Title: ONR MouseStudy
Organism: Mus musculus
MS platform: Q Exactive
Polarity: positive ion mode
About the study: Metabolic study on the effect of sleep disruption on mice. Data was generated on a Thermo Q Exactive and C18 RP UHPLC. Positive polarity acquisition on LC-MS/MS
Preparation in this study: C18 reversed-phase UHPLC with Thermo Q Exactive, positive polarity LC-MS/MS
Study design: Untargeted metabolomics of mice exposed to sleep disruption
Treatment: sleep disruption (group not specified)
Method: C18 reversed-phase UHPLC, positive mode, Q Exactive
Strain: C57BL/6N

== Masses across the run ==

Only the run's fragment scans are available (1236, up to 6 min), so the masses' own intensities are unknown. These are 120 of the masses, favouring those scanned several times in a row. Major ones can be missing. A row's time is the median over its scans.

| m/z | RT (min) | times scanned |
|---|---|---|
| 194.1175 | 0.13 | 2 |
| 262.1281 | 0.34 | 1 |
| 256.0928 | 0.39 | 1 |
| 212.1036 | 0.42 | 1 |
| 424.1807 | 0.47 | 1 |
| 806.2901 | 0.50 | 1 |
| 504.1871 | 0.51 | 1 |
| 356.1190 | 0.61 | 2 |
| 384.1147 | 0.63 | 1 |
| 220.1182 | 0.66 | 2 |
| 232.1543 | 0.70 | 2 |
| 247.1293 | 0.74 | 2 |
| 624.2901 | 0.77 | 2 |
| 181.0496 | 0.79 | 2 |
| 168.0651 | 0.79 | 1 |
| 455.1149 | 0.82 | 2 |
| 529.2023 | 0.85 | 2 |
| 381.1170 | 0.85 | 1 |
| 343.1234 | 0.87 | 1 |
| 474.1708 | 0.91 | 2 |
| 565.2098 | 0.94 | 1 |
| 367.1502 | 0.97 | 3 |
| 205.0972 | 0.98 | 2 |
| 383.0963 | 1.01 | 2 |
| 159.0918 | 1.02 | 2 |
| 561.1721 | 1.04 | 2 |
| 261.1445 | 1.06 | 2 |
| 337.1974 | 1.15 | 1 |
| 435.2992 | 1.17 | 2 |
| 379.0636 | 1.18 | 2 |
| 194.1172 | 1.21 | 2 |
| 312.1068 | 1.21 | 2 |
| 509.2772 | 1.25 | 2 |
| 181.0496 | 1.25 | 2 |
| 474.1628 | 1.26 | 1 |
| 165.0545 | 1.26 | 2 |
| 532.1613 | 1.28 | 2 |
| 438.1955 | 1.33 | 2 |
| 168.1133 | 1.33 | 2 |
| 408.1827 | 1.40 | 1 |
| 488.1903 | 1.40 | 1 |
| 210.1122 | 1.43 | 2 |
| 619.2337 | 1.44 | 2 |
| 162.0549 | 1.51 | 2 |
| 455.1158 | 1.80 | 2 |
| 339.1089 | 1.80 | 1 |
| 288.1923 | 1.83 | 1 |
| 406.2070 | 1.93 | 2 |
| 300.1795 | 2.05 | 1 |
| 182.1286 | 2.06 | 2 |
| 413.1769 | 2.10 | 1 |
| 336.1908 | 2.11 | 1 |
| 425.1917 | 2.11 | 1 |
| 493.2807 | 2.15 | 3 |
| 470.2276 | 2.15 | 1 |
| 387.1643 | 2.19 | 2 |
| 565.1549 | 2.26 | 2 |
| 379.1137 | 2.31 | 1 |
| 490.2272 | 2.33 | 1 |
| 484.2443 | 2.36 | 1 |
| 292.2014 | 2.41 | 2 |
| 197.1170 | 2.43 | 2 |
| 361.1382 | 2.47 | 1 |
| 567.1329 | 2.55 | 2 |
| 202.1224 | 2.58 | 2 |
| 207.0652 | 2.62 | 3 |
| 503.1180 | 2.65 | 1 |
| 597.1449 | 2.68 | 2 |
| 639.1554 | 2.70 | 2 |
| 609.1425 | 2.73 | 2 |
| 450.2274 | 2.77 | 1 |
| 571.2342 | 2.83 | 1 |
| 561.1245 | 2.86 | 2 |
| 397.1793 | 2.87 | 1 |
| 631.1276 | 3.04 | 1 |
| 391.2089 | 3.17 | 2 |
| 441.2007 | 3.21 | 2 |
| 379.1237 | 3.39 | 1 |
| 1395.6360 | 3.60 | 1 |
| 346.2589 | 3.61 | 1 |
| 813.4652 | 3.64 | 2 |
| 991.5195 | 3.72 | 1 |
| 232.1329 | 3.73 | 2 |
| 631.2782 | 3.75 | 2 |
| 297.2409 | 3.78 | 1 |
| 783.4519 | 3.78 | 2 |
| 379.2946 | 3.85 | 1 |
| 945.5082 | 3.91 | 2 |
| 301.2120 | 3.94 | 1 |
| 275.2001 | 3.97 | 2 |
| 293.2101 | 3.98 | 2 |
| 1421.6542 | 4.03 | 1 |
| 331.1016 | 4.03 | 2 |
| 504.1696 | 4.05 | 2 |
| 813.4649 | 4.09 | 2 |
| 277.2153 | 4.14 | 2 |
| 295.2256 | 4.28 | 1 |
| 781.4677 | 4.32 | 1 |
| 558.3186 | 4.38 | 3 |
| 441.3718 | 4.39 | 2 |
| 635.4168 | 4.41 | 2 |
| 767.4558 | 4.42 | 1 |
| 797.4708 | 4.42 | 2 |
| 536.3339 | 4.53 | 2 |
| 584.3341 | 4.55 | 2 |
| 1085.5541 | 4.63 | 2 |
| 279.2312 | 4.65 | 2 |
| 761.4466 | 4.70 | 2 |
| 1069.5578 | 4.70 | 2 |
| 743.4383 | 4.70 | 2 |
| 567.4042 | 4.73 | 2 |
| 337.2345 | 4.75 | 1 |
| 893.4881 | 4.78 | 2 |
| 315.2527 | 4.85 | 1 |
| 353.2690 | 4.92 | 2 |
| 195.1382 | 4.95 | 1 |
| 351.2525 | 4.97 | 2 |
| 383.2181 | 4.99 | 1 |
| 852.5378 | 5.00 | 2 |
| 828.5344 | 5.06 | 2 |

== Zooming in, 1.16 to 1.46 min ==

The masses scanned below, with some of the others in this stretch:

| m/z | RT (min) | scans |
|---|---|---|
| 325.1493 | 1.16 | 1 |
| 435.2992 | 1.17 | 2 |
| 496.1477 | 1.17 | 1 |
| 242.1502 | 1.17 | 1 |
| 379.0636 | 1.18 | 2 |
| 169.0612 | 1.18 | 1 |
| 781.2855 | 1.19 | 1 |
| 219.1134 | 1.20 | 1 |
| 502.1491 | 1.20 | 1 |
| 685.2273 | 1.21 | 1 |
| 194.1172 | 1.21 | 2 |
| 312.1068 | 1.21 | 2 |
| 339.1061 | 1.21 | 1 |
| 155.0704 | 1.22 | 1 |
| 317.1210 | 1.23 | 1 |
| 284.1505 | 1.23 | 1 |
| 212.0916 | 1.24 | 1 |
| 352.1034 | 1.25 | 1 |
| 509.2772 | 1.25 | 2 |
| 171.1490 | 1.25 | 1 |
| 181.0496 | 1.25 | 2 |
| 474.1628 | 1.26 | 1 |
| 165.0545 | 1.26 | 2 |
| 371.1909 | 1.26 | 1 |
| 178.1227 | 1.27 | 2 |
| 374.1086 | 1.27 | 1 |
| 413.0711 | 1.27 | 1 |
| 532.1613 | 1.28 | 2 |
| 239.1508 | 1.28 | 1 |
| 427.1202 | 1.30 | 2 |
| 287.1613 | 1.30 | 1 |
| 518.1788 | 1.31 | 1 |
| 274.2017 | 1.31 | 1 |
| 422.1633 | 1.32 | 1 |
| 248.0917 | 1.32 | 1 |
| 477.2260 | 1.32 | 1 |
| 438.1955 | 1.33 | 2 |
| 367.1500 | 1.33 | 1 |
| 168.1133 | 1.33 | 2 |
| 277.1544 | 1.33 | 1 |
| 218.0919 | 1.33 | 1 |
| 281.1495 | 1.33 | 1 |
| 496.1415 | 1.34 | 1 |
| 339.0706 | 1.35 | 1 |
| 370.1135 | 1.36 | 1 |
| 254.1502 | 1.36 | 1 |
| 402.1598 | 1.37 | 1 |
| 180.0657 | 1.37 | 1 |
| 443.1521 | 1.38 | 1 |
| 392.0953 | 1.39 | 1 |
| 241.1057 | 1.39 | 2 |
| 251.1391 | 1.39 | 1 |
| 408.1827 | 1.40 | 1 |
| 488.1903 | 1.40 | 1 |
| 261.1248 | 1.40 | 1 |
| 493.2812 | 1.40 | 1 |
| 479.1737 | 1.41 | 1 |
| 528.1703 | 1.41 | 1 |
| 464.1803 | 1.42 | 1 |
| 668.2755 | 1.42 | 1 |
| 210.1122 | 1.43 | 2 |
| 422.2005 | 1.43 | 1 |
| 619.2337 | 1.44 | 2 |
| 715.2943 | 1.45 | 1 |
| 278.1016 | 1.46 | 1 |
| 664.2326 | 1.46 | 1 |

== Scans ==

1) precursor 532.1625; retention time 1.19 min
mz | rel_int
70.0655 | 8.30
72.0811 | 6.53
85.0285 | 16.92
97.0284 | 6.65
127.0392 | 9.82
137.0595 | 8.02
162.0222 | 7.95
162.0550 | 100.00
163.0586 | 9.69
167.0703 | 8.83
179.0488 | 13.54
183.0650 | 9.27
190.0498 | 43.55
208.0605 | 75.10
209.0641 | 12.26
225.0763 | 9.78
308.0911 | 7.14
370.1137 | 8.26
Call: Likely formula C22H29NO14 ([M+H]+, ion C22H30NO14+).
Peaks:
  m/z 70.0655 C4H8N+
  m/z 72.0811 C4H10N+
  m/z 85.0285 C4H5O2+
  m/z 97.0284 C5H5O2+
  m/z 127.0392 C6H7O3+
  m/z 137.0595 C8H9O2+
  m/z 162.0550 C9H8NO2+
  m/z 167.0703 C9H11O3+
  m/z 179.0488 C13H7O+
  m/z 183.0650 C9H11O4+
  m/z 190.0498 C10H8NO3+
  m/z 208.0605 C10H10NO4+
  m/z 225.0763 C11H13O5+
  m/z 370.1137 C16H20NO9+

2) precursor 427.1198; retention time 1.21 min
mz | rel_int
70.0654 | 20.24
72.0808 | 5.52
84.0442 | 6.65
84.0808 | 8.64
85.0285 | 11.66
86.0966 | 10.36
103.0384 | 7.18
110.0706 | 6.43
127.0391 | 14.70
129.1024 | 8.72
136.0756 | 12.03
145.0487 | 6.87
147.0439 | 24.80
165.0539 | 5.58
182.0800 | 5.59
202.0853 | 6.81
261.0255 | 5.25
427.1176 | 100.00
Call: Low-mass fragments fit 129.1024 C6H13N2O+, 127.0391 C6H7O3+, 110.0706 C5H8N3+, 103.0384 C4H7O3+, 86.0966 C5H12N+, 85.0285 C4H5O2+, 84.0808 C5H10N+, 84.0442 C4H6NO+, 72.0808 C4H10N+, 70.0654 C4H8N+.

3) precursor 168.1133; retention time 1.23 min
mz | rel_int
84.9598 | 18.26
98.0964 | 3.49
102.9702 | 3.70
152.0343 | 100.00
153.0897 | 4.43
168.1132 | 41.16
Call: Ion formula probably C8H14N3O+. A better scan would help confirm this. Some main peaks are unassigned, so the spectrum may be mixed.

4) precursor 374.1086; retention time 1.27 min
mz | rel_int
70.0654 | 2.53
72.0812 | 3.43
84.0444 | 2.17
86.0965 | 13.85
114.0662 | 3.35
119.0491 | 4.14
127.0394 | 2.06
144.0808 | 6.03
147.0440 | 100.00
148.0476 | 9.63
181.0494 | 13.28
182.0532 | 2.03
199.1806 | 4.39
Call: Ion formula probably C15H20NO10+.
Peaks:
  m/z 119.0491 C8H7O+
  m/z 147.0440 C9H7O2+
  m/z 181.0494 C9H9O4+

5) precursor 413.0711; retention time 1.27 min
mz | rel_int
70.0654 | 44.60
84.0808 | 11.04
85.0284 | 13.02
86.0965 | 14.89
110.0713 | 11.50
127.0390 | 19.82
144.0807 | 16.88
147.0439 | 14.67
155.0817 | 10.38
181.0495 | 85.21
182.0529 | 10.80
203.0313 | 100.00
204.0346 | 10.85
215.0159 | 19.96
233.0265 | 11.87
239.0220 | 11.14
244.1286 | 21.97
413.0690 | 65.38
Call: Low-mass fragments fit 144.0807 C10H10N+, 86.0965 C5H12N+, 85.0284 C4H5O2+, 84.0808 C5H10N+, 70.0654 C4H8N+.

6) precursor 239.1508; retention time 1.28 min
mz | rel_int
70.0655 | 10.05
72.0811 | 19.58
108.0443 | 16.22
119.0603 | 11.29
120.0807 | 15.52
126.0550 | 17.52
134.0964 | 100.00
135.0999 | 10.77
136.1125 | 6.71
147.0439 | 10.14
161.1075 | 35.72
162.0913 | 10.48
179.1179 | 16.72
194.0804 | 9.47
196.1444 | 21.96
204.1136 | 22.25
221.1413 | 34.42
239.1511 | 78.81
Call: Ion formula probably C11H19N4O2+. The call may need more than this one scan.
Peaks:
  m/z 70.0655 C4H8N+
  m/z 72.0811 C4H10N+
  m/z 108.0443 C6H6NO+
  m/z 119.0603 C7H7N2+
  m/z 120.0807 C8H10N+
  m/z 126.0550 C6H8NO2+
  m/z 134.0964 C9H12N+
  m/z 136.1125 C9H14N+
  m/z 161.1075 C10H13N2+ loss of CH6N2O2
  m/z 162.0913 C10H12NO+ loss of CH7N3O
  m/z 179.1179 C10H15N2O+ loss of CH4N2O
  m/z 196.1444 C10H18N3O+ loss of HNCO
  m/z 204.1136 C11H14N3O+ loss of H2O + NH3
  m/z 239.1511 precursor

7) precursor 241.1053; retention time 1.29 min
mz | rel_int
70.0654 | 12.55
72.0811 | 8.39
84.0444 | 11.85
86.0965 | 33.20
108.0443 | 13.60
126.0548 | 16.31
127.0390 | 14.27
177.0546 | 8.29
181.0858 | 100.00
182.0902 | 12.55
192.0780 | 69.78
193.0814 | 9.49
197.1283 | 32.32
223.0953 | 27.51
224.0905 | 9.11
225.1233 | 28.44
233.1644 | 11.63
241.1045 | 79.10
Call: Precursor loses H2O to 223.0953. Low-mass fragments fit 86.0965 C5H12N+, 84.0444 C4H6NO+, 72.0811 C4H10N+, 70.0654 C4H8N+.

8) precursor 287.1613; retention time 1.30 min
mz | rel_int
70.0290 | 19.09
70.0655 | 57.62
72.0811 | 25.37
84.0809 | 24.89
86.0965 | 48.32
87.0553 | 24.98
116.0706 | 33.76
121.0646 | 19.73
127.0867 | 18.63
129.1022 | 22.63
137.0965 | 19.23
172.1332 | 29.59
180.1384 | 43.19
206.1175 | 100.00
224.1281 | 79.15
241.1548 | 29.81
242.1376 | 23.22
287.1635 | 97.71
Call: Low-mass fragments fit 137.0965 C9H13O+, 127.0867 C6H11N2O+, 116.0706 C5H10NO2+, 87.0553 C3H7N2O+, 86.0965 C5H12N+, 84.0809 C5H10N+, 72.0811 C4H10N+, 70.0655 C4H8N+, 70.0290 C3H4NO+. Ranked ion formulas (unconfirmed): C13H23N2O5+, score 0.42.

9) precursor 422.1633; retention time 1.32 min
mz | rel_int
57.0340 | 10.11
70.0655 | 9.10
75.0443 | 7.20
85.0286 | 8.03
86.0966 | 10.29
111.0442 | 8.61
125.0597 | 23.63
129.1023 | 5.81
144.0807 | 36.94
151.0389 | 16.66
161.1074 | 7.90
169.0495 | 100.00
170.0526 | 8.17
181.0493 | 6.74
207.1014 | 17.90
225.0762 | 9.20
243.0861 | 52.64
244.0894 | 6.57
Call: Ion formula probably C17H28NO11+. A better scan would help confirm this.
Peaks:
  m/z 57.0340 C3H5O+
  m/z 75.0443 C3H7O2+
  m/z 85.0286 C4H5O2+
  m/z 111.0442 C6H7O2+
  m/z 125.0597 C7H9O2+
  m/z 151.0389 C8H7O3+
  m/z 169.0495 C8H9O4+
  m/z 181.0493 C9H9O4+
  m/z 207.1014 C12H15O3+
  m/z 225.0762 C11H13O5+
  m/z 243.0861 C11H15O6+

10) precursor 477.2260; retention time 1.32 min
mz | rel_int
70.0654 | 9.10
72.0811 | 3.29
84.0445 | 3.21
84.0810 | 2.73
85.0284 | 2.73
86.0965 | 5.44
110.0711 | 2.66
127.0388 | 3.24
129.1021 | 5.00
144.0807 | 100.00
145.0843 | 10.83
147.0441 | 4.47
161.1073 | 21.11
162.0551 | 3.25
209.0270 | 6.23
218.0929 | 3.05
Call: Ranked ion formulas (unconfirmed): C25H34KN4O3+, score 0.64. The first would be C25H34N4O3 as [M+K]+. If C25H34KN4O3+: assigned product ions: 161.1073 C10H13N2+, 147.0441 C9H7O2+, 144.0807 C10H10N+, 129.1021 C6H13N2O+, 86.0965 C5H12N+, 70.0654 C4H8N+.

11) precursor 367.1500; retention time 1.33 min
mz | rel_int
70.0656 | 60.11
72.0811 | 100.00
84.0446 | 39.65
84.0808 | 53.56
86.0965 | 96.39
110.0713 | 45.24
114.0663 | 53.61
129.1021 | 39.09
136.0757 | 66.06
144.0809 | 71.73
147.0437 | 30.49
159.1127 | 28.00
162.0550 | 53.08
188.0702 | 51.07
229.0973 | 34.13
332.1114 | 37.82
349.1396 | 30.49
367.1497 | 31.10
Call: Tentatively 1-beta-D-Glucopyranosyl-L-tryptophan, NC(Cc1cn(C2OC(CO)C(O)C(O)C2O)c2ccccc12)C(=O)O or a related isomer (C17H22N2O7, [M+H]+). A better scan would help confirm this.
Peaks:
  m/z 70.0656 C4H8N+
  m/z 72.0811 C4H10N+
  m/z 84.0446 C4H6NO+
  m/z 84.0808 C5H10N+
  m/z 86.0965 C5H12N+
  m/z 129.1021 C6H13N2O+
  m/z 136.0757 C8H10NO+
  m/z 144.0809 C10H10N+
  m/z 147.0437 C9H7O2+
  m/z 159.1127 C7H15N2O2+
  m/z 162.0550 C9H8NO2+
  m/z 188.0702 C11H10NO2+
  m/z 229.0973 C13H13N2O2+
  m/z 332.1114 C17H18NO6+ loss of H2O + NH3
  m/z 349.1396 C17H21N2O6+ loss of H2O
  m/z 367.1497 precursor

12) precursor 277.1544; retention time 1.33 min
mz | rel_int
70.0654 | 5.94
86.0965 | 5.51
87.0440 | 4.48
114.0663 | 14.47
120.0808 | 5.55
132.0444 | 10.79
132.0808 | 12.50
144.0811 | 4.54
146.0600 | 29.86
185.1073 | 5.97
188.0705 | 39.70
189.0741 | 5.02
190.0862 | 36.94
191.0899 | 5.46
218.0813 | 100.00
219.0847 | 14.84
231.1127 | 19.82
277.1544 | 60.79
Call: Ion formula probably C15H21N2O3+.
Peaks:
  m/z 70.0654 C4H8N+
  m/z 86.0965 C5H12N+
  m/z 87.0440 C4H7O2+
  m/z 120.0808 C8H10N+
  m/z 132.0444 C8H6NO+
  m/z 132.0808 C9H10N+
  m/z 144.0811 C10H10N+
  m/z 146.0600 C9H8NO+
  m/z 185.1073 C12H13N2+ loss of C3H8O3
  m/z 188.0705 C11H10NO2+ loss of C4H11NO
  m/z 190.0862 C11H12NO2+ loss of C4H9NO
  m/z 218.0813 C12H12NO3+ loss of C3H9N
  m/z 231.1127 C13H15N2O2+ loss of C2H6O
  m/z 277.1544 precursor

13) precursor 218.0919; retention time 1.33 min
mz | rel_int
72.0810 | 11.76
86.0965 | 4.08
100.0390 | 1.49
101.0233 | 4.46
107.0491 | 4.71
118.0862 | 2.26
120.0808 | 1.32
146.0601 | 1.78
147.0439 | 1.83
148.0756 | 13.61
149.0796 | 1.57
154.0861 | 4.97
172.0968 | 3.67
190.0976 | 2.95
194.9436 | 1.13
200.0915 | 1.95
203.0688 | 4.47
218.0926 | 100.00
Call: Likely formula C11H11N3O2 ([M+H]+, ion C11H12N3O2+).

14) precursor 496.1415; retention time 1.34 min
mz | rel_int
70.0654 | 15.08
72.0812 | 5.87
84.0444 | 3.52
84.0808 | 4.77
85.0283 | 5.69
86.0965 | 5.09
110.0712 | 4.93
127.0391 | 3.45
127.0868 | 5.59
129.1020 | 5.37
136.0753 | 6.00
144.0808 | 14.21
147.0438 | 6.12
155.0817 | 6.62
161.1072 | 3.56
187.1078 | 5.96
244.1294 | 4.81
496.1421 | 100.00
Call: Low-mass fragments fit 161.1072 C10H13N2+, 155.0817 C7H11N2O2+, 144.0808 C10H10N+, 127.0868 C6H11N2O+, 127.0391 C6H7O3+, 110.0712 C5H8N3+, 86.0965 C5H12N+, 85.0283 C4H5O2+, 84.0808 C5H10N+, 84.0444 C4H6NO+, 72.0812 C4H10N+, 70.0654 C4H8N+.

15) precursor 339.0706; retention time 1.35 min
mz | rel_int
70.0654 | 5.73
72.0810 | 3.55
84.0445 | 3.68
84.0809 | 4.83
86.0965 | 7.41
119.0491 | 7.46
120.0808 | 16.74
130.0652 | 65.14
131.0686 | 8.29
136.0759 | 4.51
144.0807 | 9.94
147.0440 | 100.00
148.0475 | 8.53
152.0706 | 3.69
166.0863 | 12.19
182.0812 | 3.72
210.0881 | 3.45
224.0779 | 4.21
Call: Low-mass fragments fit 130.0652 C9H8N+, 120.0808 C8H10N+, 86.0965 C5H12N+, 70.0654 C4H8N+.

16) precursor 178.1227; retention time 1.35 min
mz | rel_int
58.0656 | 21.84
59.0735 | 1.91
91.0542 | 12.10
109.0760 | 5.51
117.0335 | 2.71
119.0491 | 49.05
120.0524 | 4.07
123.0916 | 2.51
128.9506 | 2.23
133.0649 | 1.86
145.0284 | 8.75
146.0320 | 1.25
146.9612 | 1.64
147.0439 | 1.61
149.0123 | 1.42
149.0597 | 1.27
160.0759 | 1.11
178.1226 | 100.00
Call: Composition C11H16NO+; not identified further. A better scan would help confirm this.
Peaks:
  m/z 58.0656 C3H8N+
  m/z 91.0542 C7H7+ loss of C4H9NO
  m/z 119.0491 C8H7O+ loss of C3H9N
  m/z 178.1226 precursor
Possible structures for C11H16NO [M]+ (probability):
  (2-formylphenyl)methyl-trimethylazanium, C[N+](C)(C)Cc1ccccc1C=O 34%
  (3-formylphenyl)methyl-trimethylazanium, C[N+](C)(C)Cc1cccc(C=O)c1 17%
  trimethyl(phenacyl)azanium, C[N+](C)(C)CC(=O)c1ccccc1 7%
  (4-formylphenyl)methyl-trimethylazanium, C[N+](C)(C)Cc1ccc(C=O)cc1 5%
  something else 37%

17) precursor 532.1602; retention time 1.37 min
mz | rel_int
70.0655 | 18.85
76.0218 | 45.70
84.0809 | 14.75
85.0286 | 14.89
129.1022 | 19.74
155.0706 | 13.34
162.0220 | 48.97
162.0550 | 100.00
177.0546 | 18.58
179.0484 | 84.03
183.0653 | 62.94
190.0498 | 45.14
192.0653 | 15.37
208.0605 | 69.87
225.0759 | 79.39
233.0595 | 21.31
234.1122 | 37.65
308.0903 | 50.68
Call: Low-mass fragments fit 155.0706 C8H11O3+, 85.0286 C4H5O2+, 84.0809 C5H10N+, 70.0655 C4H8N+. Ranked ion formulas (unconfirmed): C21H30N3O11S+, score 0.10.

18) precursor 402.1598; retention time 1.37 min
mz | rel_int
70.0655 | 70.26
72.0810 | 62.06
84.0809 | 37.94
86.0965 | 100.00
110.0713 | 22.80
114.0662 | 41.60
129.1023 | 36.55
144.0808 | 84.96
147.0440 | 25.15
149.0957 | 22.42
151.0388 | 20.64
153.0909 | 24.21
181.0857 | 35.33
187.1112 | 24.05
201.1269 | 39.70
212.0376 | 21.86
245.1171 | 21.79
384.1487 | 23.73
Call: Precursor loses H2O to 384.1487. Low-mass fragments fit 144.0808 C10H10N+, 129.1023 C6H13N2O+, 86.0965 C5H12N+, 84.0809 C5H10N+, 72.0810 C4H10N+, 70.0655 C4H8N+. Ranked ion formulas (unconfirmed): C19H24N5O3S+, score 0.16.

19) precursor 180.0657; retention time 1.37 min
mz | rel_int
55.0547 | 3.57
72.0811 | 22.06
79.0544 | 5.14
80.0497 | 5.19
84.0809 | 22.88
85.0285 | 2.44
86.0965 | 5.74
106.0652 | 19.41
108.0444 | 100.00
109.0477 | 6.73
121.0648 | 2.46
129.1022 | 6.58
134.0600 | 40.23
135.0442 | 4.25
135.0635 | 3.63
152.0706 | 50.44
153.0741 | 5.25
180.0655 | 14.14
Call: Ion formula probably C9H10NO3+. A better scan would help confirm this.
Peaks:
  m/z 79.0544 C6H7+
  m/z 80.0497 C5H6N+
  m/z 106.0652 C7H8N+ loss of C2H2O3
  m/z 108.0444 C6H6NO+ loss of C3H4O2
  m/z 134.0600 C8H8NO+ loss of CH2O2
  m/z 135.0442 C8H7O2+ loss of CH3NO
  m/z 152.0706 C8H10NO2+ loss of CO
  m/z 180.0655 precursor
Possible structures (probability):
  2-[2-formyl-5-(hydroxymethyl)pyrrol-1-yl]propanoic acid, CC(C(=O)O)n1c(C=O)ccc1CO as [M+H-H2O]+ (in silico) 7%
  CC1C(=O)OCc2ccc(C=O)n21 as [M+H]+ 3%
  something else 90%

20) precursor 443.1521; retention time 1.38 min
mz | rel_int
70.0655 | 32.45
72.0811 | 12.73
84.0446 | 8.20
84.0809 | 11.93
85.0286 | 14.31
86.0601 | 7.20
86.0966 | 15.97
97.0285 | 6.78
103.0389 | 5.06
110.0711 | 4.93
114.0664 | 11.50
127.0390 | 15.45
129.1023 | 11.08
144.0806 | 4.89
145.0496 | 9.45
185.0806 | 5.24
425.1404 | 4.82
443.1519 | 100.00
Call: Precursor loses H2O to 425.1404. Ranked ion formulas (unconfirmed): C16H23N6O9+, score 0.61. The first would be C16H22N6O9 as [M+H]+. If C16H23N6O9+: fragments: 425.1404 C16H21N6O8+, 185.0806 C9H13O4+, 145.0496 C6H9O4+, 144.0806 C10H10N+, 129.1023 C6H13N2O+, 127.0390 C6H7O3+, 114.0664 C4H8N3O+, 110.0711 C5H8N3+, 103.0389 C4H7O3+, 97.0285 C5H5O2+, 86.0966 C5H12N+, 86.0601 C4H8NO+, 85.0286 C4H5O2+, 84.0809 C5H10N+, 84.0446 C4H6NO+, 72.0811 C4H10N+, 70.0655 C4H8N+.

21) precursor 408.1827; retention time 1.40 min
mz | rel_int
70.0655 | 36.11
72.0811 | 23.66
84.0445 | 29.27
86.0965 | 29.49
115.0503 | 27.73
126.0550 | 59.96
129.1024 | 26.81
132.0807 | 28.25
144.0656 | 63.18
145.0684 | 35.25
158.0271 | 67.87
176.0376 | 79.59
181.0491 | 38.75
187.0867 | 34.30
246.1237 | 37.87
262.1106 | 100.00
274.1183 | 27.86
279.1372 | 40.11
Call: Low-mass fragments fit 144.0656 C6H10NO3+, 132.0807 C9H10N+, 129.1024 C6H13N2O+, 115.0503 C4H7N2O2+, 86.0965 C5H12N+, 84.0445 C4H6NO+, 72.0811 C4H10N+, 70.0655 C4H8N+.

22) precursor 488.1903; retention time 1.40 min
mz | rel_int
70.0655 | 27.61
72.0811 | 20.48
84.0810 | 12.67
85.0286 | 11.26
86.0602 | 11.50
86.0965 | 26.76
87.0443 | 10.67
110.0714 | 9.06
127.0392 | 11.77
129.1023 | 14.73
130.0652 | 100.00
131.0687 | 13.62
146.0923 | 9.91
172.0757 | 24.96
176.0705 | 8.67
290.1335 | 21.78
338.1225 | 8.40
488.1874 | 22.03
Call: Low-mass fragments fit 130.0652 C9H8N+, 129.1023 C6H13N2O+, 127.0392 C6H7O3+, 87.0443 C4H7O2+, 86.0965 C5H12N+, 86.0602 C4H8NO+, 85.0286 C4H5O2+, 84.0810 C5H10N+, 72.0811 C4H10N+, 70.0655 C4H8N+.

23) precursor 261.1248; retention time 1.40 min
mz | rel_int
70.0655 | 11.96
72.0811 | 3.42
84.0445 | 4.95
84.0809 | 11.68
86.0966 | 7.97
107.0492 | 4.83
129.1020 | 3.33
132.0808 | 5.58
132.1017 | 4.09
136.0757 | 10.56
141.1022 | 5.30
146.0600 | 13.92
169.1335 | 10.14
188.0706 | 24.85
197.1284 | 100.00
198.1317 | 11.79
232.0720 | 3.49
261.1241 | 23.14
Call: Ion formula probably C14H17N2O3+.

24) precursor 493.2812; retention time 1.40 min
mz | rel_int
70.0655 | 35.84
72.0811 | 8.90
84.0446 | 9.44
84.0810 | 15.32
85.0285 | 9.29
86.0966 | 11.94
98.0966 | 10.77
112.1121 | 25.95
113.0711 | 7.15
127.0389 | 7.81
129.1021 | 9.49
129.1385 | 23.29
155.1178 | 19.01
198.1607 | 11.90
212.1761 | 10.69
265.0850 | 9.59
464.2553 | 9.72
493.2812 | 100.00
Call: Low-mass fragments fit 129.1385 C7H17N2+, 113.0711 C5H9N2O+, 112.1121 C7H14N+, 98.0966 C6H12N+, 86.0966 C5H12N+, 85.0285 C4H5O2+, 84.0810 C5H10N+, 84.0446 C4H6NO+, 72.0811 C4H10N+, 70.0655 C4H8N+. Ranked ion formulas (unconfirmed): C28H37N4O4+, score 0.26.

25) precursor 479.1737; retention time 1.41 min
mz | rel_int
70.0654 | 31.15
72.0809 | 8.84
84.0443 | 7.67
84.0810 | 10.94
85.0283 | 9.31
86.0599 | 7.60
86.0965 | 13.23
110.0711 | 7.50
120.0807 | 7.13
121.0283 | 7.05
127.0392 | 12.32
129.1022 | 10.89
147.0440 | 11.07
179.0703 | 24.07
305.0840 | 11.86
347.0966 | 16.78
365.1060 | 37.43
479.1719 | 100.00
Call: Low-mass fragments fit 127.0392 C6H7O3+, 120.0807 C8H10N+, 110.0711 C5H8N3+, 86.0965 C5H12N+, 86.0599 C4H8NO+, 85.0283 C4H5O2+, 84.0810 C5H10N+, 84.0443 C4H6NO+, 72.0809 C4H10N+, 70.0654 C4H8N+. Ranked ion formulas (unconfirmed): C16H27N6O11+, score 0.09.

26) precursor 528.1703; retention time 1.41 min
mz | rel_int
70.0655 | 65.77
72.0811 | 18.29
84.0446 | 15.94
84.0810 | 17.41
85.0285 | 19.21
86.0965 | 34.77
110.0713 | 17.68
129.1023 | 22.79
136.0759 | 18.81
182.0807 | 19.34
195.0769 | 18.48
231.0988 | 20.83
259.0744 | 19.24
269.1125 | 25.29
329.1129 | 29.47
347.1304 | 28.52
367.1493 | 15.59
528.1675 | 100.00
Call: Low-mass fragments fit 136.0759 C8H10NO+, 129.1023 C6H13N2O+, 86.0965 C5H12N+, 85.0285 C4H5O2+, 84.0810 C5H10N+, 84.0446 C4H6NO+, 72.0811 C4H10N+, 70.0655 C4H8N+.

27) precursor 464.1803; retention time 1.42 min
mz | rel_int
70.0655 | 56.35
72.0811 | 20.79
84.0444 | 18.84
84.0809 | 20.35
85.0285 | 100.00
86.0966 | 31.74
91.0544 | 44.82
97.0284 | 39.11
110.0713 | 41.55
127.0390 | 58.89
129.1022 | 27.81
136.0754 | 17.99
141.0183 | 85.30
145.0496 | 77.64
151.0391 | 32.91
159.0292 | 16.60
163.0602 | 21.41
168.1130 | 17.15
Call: Low-mass fragments fit 127.0390 C6H7O3+, 91.0544 C7H7+, 86.0966 C5H12N+, 85.0285 C4H5O2+, 84.0809 C5H10N+, 84.0444 C4H6NO+, 72.0811 C4H10N+, 70.0655 C4H8N+. Ranked ion formulas (unconfirmed): C25H26N3O6+, score 0.29.

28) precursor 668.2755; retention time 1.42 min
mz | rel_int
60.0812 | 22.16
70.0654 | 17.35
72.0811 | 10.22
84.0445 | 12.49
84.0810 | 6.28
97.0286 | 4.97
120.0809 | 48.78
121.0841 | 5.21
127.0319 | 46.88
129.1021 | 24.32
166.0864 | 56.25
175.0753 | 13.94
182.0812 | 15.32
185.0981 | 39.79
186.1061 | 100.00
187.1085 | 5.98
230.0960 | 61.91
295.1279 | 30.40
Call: Low-mass fragments fit 120.0809 C8H10N+, 84.0810 C5H10N+, 84.0445 C4H6NO+, 72.0811 C4H10N+, 70.0654 C4H8N+, 60.0812 C3H10N+.

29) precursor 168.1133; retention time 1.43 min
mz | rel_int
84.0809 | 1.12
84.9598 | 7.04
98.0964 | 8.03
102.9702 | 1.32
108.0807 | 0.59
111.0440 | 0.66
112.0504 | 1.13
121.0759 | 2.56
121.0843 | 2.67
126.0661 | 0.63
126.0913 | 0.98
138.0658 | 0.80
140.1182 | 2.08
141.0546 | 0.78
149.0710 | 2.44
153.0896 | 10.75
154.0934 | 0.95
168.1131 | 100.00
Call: Likely formula C8H13N3O ([M+H]+, ion C8H14N3O+).
Peaks:
  m/z 84.0809 C5H10N+ loss of C3H4N2O
  m/z 98.0964 C6H12N+ loss of C2H2N2O
  m/z 108.0807 C7H10N+ loss of CH4N2O
  m/z 112.0504 C4H6N3O+ loss of C4H8
  m/z 121.0759 C7H9N2+ loss of CH5NO
  m/z 126.0661 C5H8N3O+ loss of C3H6
  m/z 126.0913 C7H12NO+ loss of CH2N2
  m/z 138.0658 C6H8N3O+ loss of C2H6
  m/z 140.1182 C7H14N3+ loss of CO
  m/z 153.0896 C7H11N3O+•
  m/z 168.1131 precursor

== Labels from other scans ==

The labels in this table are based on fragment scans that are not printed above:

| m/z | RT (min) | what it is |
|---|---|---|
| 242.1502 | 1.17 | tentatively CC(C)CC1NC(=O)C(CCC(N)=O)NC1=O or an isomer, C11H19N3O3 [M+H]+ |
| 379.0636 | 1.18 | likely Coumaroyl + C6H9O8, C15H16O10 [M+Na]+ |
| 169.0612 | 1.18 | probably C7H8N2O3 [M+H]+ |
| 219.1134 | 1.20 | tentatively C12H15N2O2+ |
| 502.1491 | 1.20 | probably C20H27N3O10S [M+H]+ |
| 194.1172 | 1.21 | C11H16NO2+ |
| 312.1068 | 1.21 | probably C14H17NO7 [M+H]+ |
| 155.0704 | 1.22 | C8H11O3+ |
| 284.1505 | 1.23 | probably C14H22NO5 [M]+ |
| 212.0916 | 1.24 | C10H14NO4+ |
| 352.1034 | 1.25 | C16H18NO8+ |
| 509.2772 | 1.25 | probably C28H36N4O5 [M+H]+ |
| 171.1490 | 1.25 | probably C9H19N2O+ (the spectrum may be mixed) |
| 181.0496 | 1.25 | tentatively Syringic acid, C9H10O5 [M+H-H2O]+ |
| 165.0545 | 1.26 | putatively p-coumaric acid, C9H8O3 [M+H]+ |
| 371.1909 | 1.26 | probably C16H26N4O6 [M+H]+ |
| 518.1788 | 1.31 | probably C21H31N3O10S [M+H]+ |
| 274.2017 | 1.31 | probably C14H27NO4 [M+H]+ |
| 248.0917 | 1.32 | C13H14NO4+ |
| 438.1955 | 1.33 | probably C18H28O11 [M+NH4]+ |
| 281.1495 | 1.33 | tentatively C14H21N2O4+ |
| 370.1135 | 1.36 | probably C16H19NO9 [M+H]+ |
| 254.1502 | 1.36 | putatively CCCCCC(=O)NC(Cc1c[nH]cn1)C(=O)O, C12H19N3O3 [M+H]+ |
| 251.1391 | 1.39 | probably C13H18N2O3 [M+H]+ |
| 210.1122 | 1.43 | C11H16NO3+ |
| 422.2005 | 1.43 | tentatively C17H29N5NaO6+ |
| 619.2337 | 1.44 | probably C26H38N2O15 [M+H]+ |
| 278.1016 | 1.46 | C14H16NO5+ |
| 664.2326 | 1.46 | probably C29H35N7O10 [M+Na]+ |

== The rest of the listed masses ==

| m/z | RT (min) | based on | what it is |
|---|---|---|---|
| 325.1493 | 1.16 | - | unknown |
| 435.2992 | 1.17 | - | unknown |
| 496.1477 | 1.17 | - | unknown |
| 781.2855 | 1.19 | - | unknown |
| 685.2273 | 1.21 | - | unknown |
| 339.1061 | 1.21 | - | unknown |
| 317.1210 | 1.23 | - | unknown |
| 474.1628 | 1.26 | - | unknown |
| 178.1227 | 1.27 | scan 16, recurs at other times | probably C11H16NO+ (perhaps background, or a peak's tail) |
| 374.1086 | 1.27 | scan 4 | tentatively C15H20NO10+ |
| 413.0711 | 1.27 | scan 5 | unknown |
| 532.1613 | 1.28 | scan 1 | probably C22H29NO14 [M+H]+ |
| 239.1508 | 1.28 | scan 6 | tentatively C11H19N4O2+ |
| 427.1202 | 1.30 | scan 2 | unknown |
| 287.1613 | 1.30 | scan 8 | unknown |
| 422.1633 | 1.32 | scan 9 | tentatively C17H28NO11+ |
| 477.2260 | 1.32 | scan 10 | unknown |
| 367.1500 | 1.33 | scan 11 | tentatively 1-beta-D-Glucopyranosyl-L-tryptophan or an isomer, C17H22N2O7 [M+H]+ |
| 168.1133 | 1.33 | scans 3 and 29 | probably C8H13N3O [M+H]+ |
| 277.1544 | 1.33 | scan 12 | tentatively C15H21N2O3+ |
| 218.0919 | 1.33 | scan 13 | probably C11H11N3O2 [M+H]+ |
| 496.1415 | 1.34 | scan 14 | unknown |
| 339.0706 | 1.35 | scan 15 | unknown |
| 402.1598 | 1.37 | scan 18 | unknown |
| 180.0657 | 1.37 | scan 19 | tentatively C9H10NO3+ |
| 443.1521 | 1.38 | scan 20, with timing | probably [M+Na]+ of the molecule that gives 438.1955 (C18H28O11) |
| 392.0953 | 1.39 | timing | probably [M+Na]+ of the molecule that gives 370.1135 (C16H19NO9) |
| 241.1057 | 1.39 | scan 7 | unknown |
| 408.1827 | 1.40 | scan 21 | unknown |
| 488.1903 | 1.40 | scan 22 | unknown |
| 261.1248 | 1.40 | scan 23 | tentatively C14H17N2O3+ |
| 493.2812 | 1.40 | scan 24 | unknown |
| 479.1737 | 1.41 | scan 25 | unknown |
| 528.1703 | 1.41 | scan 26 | unknown |
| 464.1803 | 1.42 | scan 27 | unknown |
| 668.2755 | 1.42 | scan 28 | unknown |
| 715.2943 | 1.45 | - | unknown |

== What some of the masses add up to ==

- At 1.33 min, 2 masses probably come from one molecule, C18H28O11: 438.1955 [M+NH4]+ and 443.1521 [M+Na]+.
- At 1.36 min, 2 masses probably come from one molecule, C16H19NO9: 370.1135 [M+H]+ and 392.0953 [M+Na]+.